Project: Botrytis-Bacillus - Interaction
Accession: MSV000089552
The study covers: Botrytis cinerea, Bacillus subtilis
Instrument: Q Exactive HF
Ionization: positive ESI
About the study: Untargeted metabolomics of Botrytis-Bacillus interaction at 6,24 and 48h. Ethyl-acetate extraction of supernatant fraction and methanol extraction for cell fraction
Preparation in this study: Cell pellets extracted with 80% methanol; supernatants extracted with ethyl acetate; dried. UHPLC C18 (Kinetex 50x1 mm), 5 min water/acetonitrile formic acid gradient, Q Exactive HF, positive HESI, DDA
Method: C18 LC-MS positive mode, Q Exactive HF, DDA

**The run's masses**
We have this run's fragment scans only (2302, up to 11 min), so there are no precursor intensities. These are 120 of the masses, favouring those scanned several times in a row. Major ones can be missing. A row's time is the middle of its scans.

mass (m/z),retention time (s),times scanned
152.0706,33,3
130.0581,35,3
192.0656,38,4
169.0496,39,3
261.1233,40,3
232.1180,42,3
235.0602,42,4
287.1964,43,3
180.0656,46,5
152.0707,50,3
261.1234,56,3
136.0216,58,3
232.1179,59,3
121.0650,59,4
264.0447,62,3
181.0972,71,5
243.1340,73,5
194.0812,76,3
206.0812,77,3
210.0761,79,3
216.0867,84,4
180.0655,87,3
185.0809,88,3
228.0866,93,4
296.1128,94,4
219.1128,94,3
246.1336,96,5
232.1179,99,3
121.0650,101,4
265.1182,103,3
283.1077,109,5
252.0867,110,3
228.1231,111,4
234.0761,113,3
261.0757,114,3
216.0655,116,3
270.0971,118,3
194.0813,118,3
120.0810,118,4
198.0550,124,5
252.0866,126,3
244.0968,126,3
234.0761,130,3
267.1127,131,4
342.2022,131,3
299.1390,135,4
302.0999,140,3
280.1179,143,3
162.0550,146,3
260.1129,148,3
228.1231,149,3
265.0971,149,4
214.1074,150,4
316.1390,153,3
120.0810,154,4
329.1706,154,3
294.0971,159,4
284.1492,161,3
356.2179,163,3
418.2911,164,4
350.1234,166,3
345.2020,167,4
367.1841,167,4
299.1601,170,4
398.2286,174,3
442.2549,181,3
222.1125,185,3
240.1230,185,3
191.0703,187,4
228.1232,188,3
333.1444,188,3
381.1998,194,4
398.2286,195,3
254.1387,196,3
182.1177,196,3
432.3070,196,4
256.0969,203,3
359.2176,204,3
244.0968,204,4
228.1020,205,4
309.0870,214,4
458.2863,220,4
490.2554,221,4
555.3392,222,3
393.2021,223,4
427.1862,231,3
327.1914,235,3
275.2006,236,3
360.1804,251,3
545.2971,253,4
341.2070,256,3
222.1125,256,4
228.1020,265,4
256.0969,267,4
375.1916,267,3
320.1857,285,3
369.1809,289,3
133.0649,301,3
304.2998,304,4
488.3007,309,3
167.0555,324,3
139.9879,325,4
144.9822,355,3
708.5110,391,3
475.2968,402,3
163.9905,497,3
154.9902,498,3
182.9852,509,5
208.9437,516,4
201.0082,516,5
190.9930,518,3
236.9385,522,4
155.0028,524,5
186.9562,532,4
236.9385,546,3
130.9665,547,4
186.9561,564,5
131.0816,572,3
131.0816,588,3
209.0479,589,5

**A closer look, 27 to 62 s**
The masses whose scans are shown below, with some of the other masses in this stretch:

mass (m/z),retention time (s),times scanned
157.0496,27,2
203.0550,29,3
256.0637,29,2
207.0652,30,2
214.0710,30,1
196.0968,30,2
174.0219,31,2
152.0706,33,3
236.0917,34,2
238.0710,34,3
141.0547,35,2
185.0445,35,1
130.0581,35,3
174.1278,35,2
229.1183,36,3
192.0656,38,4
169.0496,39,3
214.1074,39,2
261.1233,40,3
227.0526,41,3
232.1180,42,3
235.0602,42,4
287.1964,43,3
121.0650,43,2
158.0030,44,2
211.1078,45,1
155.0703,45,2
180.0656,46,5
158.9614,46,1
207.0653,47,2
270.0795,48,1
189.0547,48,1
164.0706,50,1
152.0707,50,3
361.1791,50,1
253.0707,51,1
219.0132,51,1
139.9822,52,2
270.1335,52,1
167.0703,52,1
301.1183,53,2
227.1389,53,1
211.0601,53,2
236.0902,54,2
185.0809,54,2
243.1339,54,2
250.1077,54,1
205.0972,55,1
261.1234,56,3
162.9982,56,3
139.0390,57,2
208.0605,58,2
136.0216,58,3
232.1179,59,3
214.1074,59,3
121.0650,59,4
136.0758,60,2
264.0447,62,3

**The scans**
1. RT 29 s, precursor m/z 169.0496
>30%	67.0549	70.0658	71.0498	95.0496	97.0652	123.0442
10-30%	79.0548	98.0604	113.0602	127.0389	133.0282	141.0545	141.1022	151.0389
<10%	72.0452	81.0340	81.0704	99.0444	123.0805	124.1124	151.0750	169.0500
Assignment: Losses from the precursor: CO to 141.0545, 2 H2O to 133.0282, CH2O2 to 123.0442, C2H2O3 to 95.0496. Fragments with one fitting formula: 123.0442 C7H7O2+, 97.0652 C6H9O+, 95.0496 C6H7O+, 71.0498 C4H7O+, 67.0549 C5H7+.

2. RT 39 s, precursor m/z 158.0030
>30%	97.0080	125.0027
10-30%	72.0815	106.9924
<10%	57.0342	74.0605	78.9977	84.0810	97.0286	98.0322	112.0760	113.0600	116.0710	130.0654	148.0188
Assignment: Unknown.

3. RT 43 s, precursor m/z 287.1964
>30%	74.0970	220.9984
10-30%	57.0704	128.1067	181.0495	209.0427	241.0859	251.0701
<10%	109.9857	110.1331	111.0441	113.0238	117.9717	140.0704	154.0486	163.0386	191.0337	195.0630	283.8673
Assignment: Fragment formulas: 140.0704 C7H10NO2+, 128.1067 C7H14NO+, 113.0238 C5H5O3+, 111.0441 C6H7O2+, 74.0970 C4H12N+, 57.0704 C4H9+. Tentative composition C14H27N2O4+.

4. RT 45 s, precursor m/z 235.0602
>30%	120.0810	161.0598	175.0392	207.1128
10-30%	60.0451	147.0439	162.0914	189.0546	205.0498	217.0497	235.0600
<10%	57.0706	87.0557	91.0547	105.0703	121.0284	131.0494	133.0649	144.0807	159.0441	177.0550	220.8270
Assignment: Losses from the precursor: CH2O to 205.0498, CH2O2 to 189.0546, C2H4O2 to 175.0392, C2H2O3 to 161.0598. Fragments with one fitting formula: 105.0703 C8H9+, 91.0547 C7H7+, 87.0557 C3H7N2O+.

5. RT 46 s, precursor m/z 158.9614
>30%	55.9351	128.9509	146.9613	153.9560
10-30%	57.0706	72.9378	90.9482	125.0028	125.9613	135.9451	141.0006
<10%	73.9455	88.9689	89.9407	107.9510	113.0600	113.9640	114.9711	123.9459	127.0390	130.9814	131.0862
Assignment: Reads as salt cluster ion.

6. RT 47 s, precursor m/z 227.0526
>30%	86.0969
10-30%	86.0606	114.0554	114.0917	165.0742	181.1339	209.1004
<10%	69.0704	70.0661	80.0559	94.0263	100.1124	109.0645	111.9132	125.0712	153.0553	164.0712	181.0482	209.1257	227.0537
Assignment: Tentative formulas, best first: C6H15N2O3S2+, score 0.11. Fragments with one fitting formula: 69.0704 C5H9+.

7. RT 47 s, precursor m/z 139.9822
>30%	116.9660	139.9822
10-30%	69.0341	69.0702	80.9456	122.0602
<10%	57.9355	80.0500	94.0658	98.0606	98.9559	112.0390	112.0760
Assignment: Reads as inorganic or metal-containing ion.

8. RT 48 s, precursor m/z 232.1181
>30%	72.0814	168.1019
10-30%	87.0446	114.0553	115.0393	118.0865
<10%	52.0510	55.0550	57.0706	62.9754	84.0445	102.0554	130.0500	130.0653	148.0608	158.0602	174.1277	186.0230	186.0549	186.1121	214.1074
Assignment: [M+H]+ of C10H17NO5; a weak lead is CC(C)C(NC(=O)CCCC(=O)O)C(=O)O or something close to it. Class: Carboxylic acids and derivatives.
Chance of each structure for C10H17NO5 [M+H]+:
- CC(C)C(NC(=O)CCCC(=O)O)C(=O)O: 0.37
- something else: 0.63

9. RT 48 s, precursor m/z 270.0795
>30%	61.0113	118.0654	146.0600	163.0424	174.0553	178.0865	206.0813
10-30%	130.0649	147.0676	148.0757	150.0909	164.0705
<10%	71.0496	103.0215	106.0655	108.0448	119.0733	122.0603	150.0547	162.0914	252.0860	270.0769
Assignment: Fragment formulas: 163.0424 C6H11O3S+, 118.0654 C8H8N+. Tentative composition C12H16NO4S+.

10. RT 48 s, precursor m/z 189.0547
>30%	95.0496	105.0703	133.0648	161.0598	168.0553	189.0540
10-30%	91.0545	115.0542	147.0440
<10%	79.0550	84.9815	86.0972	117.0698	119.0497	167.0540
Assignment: Assigned product ions: 161.0598 C10H9O2+, 147.0440 C9H7O2+, 133.0648 C9H9O+, 105.0703 C8H9+. Composition C11H9O3+; not identified further.

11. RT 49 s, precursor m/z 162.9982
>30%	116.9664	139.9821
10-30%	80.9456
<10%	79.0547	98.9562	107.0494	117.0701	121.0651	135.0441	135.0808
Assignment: Reads as inorganic or metal-containing ion.

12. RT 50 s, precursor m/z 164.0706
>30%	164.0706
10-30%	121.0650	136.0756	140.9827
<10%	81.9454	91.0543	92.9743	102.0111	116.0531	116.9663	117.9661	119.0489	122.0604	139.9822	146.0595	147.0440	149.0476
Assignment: Composition C9H10NO2+; not identified further.

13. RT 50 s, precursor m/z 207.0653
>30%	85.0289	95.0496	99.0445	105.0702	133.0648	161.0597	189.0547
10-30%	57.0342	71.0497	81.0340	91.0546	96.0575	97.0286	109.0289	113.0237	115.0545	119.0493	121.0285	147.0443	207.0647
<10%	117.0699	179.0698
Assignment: Composition C11H11O4+; not identified further.

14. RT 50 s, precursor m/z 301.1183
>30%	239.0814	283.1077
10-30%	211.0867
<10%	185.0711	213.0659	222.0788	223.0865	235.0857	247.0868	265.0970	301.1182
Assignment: Fragments: 283.1077 C16H15N2O3+, 265.0970 C16H13N2O2+, 247.0868 C16H11N2O+, 239.0814 C14H11N2O2+, 211.0867 C13H11N2O+, 185.0711 C11H9N2O+. [M+H]+ of C16H16N2O4; best candidate, uncertain: 3,4,5-trihydroxy-1-(9H-pyrido[3,4-b]indol-1-yl)pentan-1-one, O=C(CC(O)C(O)CO)c1nccc2c1[nH]c1ccccc12. Class: Harmala alkaloids.
Chance of each structure for C16H16N2O4 [M+H]+:
- 3,4,5-trihydroxy-1-(9H-pyrido[3,4-b]indol-1-yl)pentan-1-one, O=C(CC(O)C(O)CO)c1nccc2c1[nH]c1ccccc12: 0.64
- 3,4,5-trihydroxy-2-(9H-pyrido[3,4-b]indol-1-yl)pentanal, O=CC(c1nccc2c1[nH]c1ccccc12)C(O)C(O)CO: 0.03
- something else: 0.33

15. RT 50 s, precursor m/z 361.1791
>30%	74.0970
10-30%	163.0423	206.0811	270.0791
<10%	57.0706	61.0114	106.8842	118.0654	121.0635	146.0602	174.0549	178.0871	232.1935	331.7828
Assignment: Tentative formulas, best first: C19H26ClN4O+, score 0.24; C16H29N2O5S+, score 0.13. Fragments with one fitting formula: 118.0654 C8H8N+, 74.0970 C4H12N+.

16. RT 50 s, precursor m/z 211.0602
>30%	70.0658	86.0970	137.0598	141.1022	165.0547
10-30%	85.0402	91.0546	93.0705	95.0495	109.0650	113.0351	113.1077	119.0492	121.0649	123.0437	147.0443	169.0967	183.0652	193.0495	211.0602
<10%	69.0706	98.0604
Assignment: Losses from the precursor: H2O to 193.0495, CH2O2 to 165.0547, CH2O2 + H2O to 147.0443, C2H2O3 to 137.0598. Fragments with one fitting formula: 121.0649 C8H9O+, 95.0495 C6H7O+, 93.0705 C7H9+, 91.0546 C7H7+, 85.0402 C3H5N2O+.

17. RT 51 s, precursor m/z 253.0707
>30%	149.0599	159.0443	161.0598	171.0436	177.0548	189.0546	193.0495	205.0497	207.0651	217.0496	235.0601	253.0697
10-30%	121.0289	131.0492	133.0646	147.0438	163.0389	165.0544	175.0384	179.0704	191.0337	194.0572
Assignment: Fragments: 235.0601 C12H11O5+, 189.0546 C11H9O3+, 161.0598 C10H9O2+. C12H13O6+; most likely C12H12O6 as [M+H]+. No structure assigned.

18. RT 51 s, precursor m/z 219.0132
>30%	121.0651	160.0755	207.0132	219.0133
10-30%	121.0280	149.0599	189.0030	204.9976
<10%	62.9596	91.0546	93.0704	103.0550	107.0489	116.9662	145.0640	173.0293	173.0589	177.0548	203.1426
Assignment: Losses from the precursor: CH2O to 189.0030.

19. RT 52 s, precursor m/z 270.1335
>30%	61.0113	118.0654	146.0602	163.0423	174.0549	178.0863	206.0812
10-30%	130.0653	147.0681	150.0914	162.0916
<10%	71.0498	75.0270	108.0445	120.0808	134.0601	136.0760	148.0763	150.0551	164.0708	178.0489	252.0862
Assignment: Tentative composition C13H20NO5+.

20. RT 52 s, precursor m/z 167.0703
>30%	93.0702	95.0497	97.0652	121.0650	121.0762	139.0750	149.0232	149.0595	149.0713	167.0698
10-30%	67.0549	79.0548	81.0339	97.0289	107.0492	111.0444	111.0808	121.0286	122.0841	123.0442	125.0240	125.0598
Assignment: Fragments: 139.0750 C8H11O2+, 121.0650 C8H9O+, 93.0702 C7H9+. Composition C9H11O3+; not identified further.

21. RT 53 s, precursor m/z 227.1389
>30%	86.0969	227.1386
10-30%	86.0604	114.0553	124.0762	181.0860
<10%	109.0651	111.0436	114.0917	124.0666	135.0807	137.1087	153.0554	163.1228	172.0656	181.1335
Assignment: Fragment formulas: 124.0762 C7H10NO+, 114.0553 C5H8NO2+, 86.0969 C5H12N+, 86.0604 C4H8NO+. C11H19N2O3+; most likely C11H18N2O3 as [M+H]+. No structure assigned.
Chance of each structure for C11H18N2O3 [M+H]+:
- CC(C)CC1NC(=O)C2C(O)CCN2C1=O: 0.07
- cyclo(L-Leu-L-4-Hyp), CC(C)CC1NC(=O)C2CC(O)CN2C1=O: 0.06
- CC(C)CC1N=C(O)C2CCC(O)N2C1=O: 0.04
- something else: 0.83

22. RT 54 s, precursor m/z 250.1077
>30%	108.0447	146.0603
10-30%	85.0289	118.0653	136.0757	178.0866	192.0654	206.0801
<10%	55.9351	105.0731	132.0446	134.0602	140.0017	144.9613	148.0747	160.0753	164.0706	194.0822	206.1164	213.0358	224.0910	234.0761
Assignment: Tentative formulas, best first: C13H16NO4+, score 0.83. The first would be C13H15NO4 as [M+H]+. Losses from the precursor: C5H8O4 to 118.0653. Fragments with one fitting formula: 136.0757 C8H10NO+, 118.0653 C8H8N+, 108.0447 C6H6NO+, 85.0289 C4H5O2+.

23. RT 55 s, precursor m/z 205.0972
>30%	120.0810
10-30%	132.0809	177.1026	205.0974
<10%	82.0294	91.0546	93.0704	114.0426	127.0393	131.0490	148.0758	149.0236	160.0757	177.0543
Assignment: [M+H]+ of C11H12N2O2; a weak lead is O=C1CNC(=O)C(Cc2ccccc2)N1 or something close to it. Class: Carboxylic acids and derivatives.

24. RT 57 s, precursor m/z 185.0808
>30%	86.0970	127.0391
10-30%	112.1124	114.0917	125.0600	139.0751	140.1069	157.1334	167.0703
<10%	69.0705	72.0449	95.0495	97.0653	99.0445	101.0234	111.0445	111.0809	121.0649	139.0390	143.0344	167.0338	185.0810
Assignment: Losses from the precursor: H2O to 167.0703, CH2O2 to 139.0751, C2H4O2 to 125.0600. Fragments with one fitting formula: 139.0390 C7H7O3+, 127.0391 C6H7O3+, 125.0600 C7H9O2+, 97.0653 C6H9O+, 69.0705 C5H9+.

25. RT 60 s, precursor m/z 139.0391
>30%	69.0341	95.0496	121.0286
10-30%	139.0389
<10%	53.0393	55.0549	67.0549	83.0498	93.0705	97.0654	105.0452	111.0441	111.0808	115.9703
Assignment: Fragment formulas: 121.0286 C7H5O2+, 111.0441 C6H7O2+, 95.0496 C6H7O+, 69.0341 C4H5O+. C7H7O3+; most likely C7H6O3 as [M+H]+. No structure assigned.
Chance of each structure for C7H6O3 [M+H]+:
- 4-Hydroxybenzoic acid, O=C(O)c1ccc(O)cc1: 0.38
- 3-hydroxybenzoic acid, O=C(O)c1cccc(O)c1: 0.12
- Salicylic acid, O=C(O)c1ccccc1O: 0.03
- something else: 0.47

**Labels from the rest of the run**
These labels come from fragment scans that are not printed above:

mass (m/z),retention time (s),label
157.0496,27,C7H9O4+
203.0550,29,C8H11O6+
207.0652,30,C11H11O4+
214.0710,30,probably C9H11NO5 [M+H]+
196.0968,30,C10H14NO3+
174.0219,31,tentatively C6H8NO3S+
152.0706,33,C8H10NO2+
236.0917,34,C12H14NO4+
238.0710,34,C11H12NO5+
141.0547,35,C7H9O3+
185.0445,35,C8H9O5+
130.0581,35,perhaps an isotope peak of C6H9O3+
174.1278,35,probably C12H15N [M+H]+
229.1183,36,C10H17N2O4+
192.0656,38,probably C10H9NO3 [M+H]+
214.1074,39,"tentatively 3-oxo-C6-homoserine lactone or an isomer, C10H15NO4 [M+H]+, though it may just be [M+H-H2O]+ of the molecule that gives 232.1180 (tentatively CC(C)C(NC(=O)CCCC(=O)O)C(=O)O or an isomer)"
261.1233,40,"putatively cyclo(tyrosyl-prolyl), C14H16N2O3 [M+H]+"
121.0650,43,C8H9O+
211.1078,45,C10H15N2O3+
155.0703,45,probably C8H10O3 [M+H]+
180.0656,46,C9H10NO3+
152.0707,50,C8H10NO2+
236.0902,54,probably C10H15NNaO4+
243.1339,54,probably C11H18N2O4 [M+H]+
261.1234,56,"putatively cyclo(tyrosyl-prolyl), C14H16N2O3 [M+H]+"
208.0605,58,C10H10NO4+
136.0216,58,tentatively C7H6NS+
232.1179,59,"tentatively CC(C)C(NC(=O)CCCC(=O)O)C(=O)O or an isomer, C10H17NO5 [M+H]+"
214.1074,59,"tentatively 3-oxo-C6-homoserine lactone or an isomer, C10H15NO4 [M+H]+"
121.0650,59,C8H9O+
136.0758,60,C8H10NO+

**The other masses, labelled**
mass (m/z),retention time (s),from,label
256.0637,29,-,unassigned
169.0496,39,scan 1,unassigned
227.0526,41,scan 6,unassigned
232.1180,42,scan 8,"tentatively CC(C)C(NC(=O)CCCC(=O)O)C(=O)O or an isomer, C10H17NO5 [M+H]+"
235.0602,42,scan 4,unassigned
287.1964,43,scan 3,tentatively C14H27N2O4+
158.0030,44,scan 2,unassigned
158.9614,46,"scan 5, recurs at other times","probably a salt cluster ion (perhaps background, or a peak's tail)"
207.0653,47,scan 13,C11H11O4+
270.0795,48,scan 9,tentatively C12H16NO4S+
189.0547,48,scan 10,C11H9O3+
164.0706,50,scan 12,C9H10NO2+
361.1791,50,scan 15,unassigned
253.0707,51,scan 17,probably C12H12O6 [M+H]+
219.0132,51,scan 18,unassigned
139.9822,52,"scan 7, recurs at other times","probably an inorganic or metal-containing ion (perhaps background, or a peak's tail)"
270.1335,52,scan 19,tentatively C13H20NO5+
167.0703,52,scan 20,C9H11O3+
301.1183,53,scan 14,"tentatively 3,4,5-trihydroxy-1-(9H-pyrido[3,4-b]indol-1-yl)pentan-1-one, C16H16N2O4 [M+H]+"
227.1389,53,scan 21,probably C11H18N2O3 [M+H]+
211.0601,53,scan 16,unassigned
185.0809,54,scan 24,unassigned
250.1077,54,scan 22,unassigned
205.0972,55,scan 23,"tentatively O=C1CNC(=O)C(Cc2ccccc2)N1 or an isomer, C11H12N2O2 [M+H]+"
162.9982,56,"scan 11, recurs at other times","probably an inorganic or metal-containing ion (perhaps background, or a peak's tail)"
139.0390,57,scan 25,probably C7H6O3 [M+H]+
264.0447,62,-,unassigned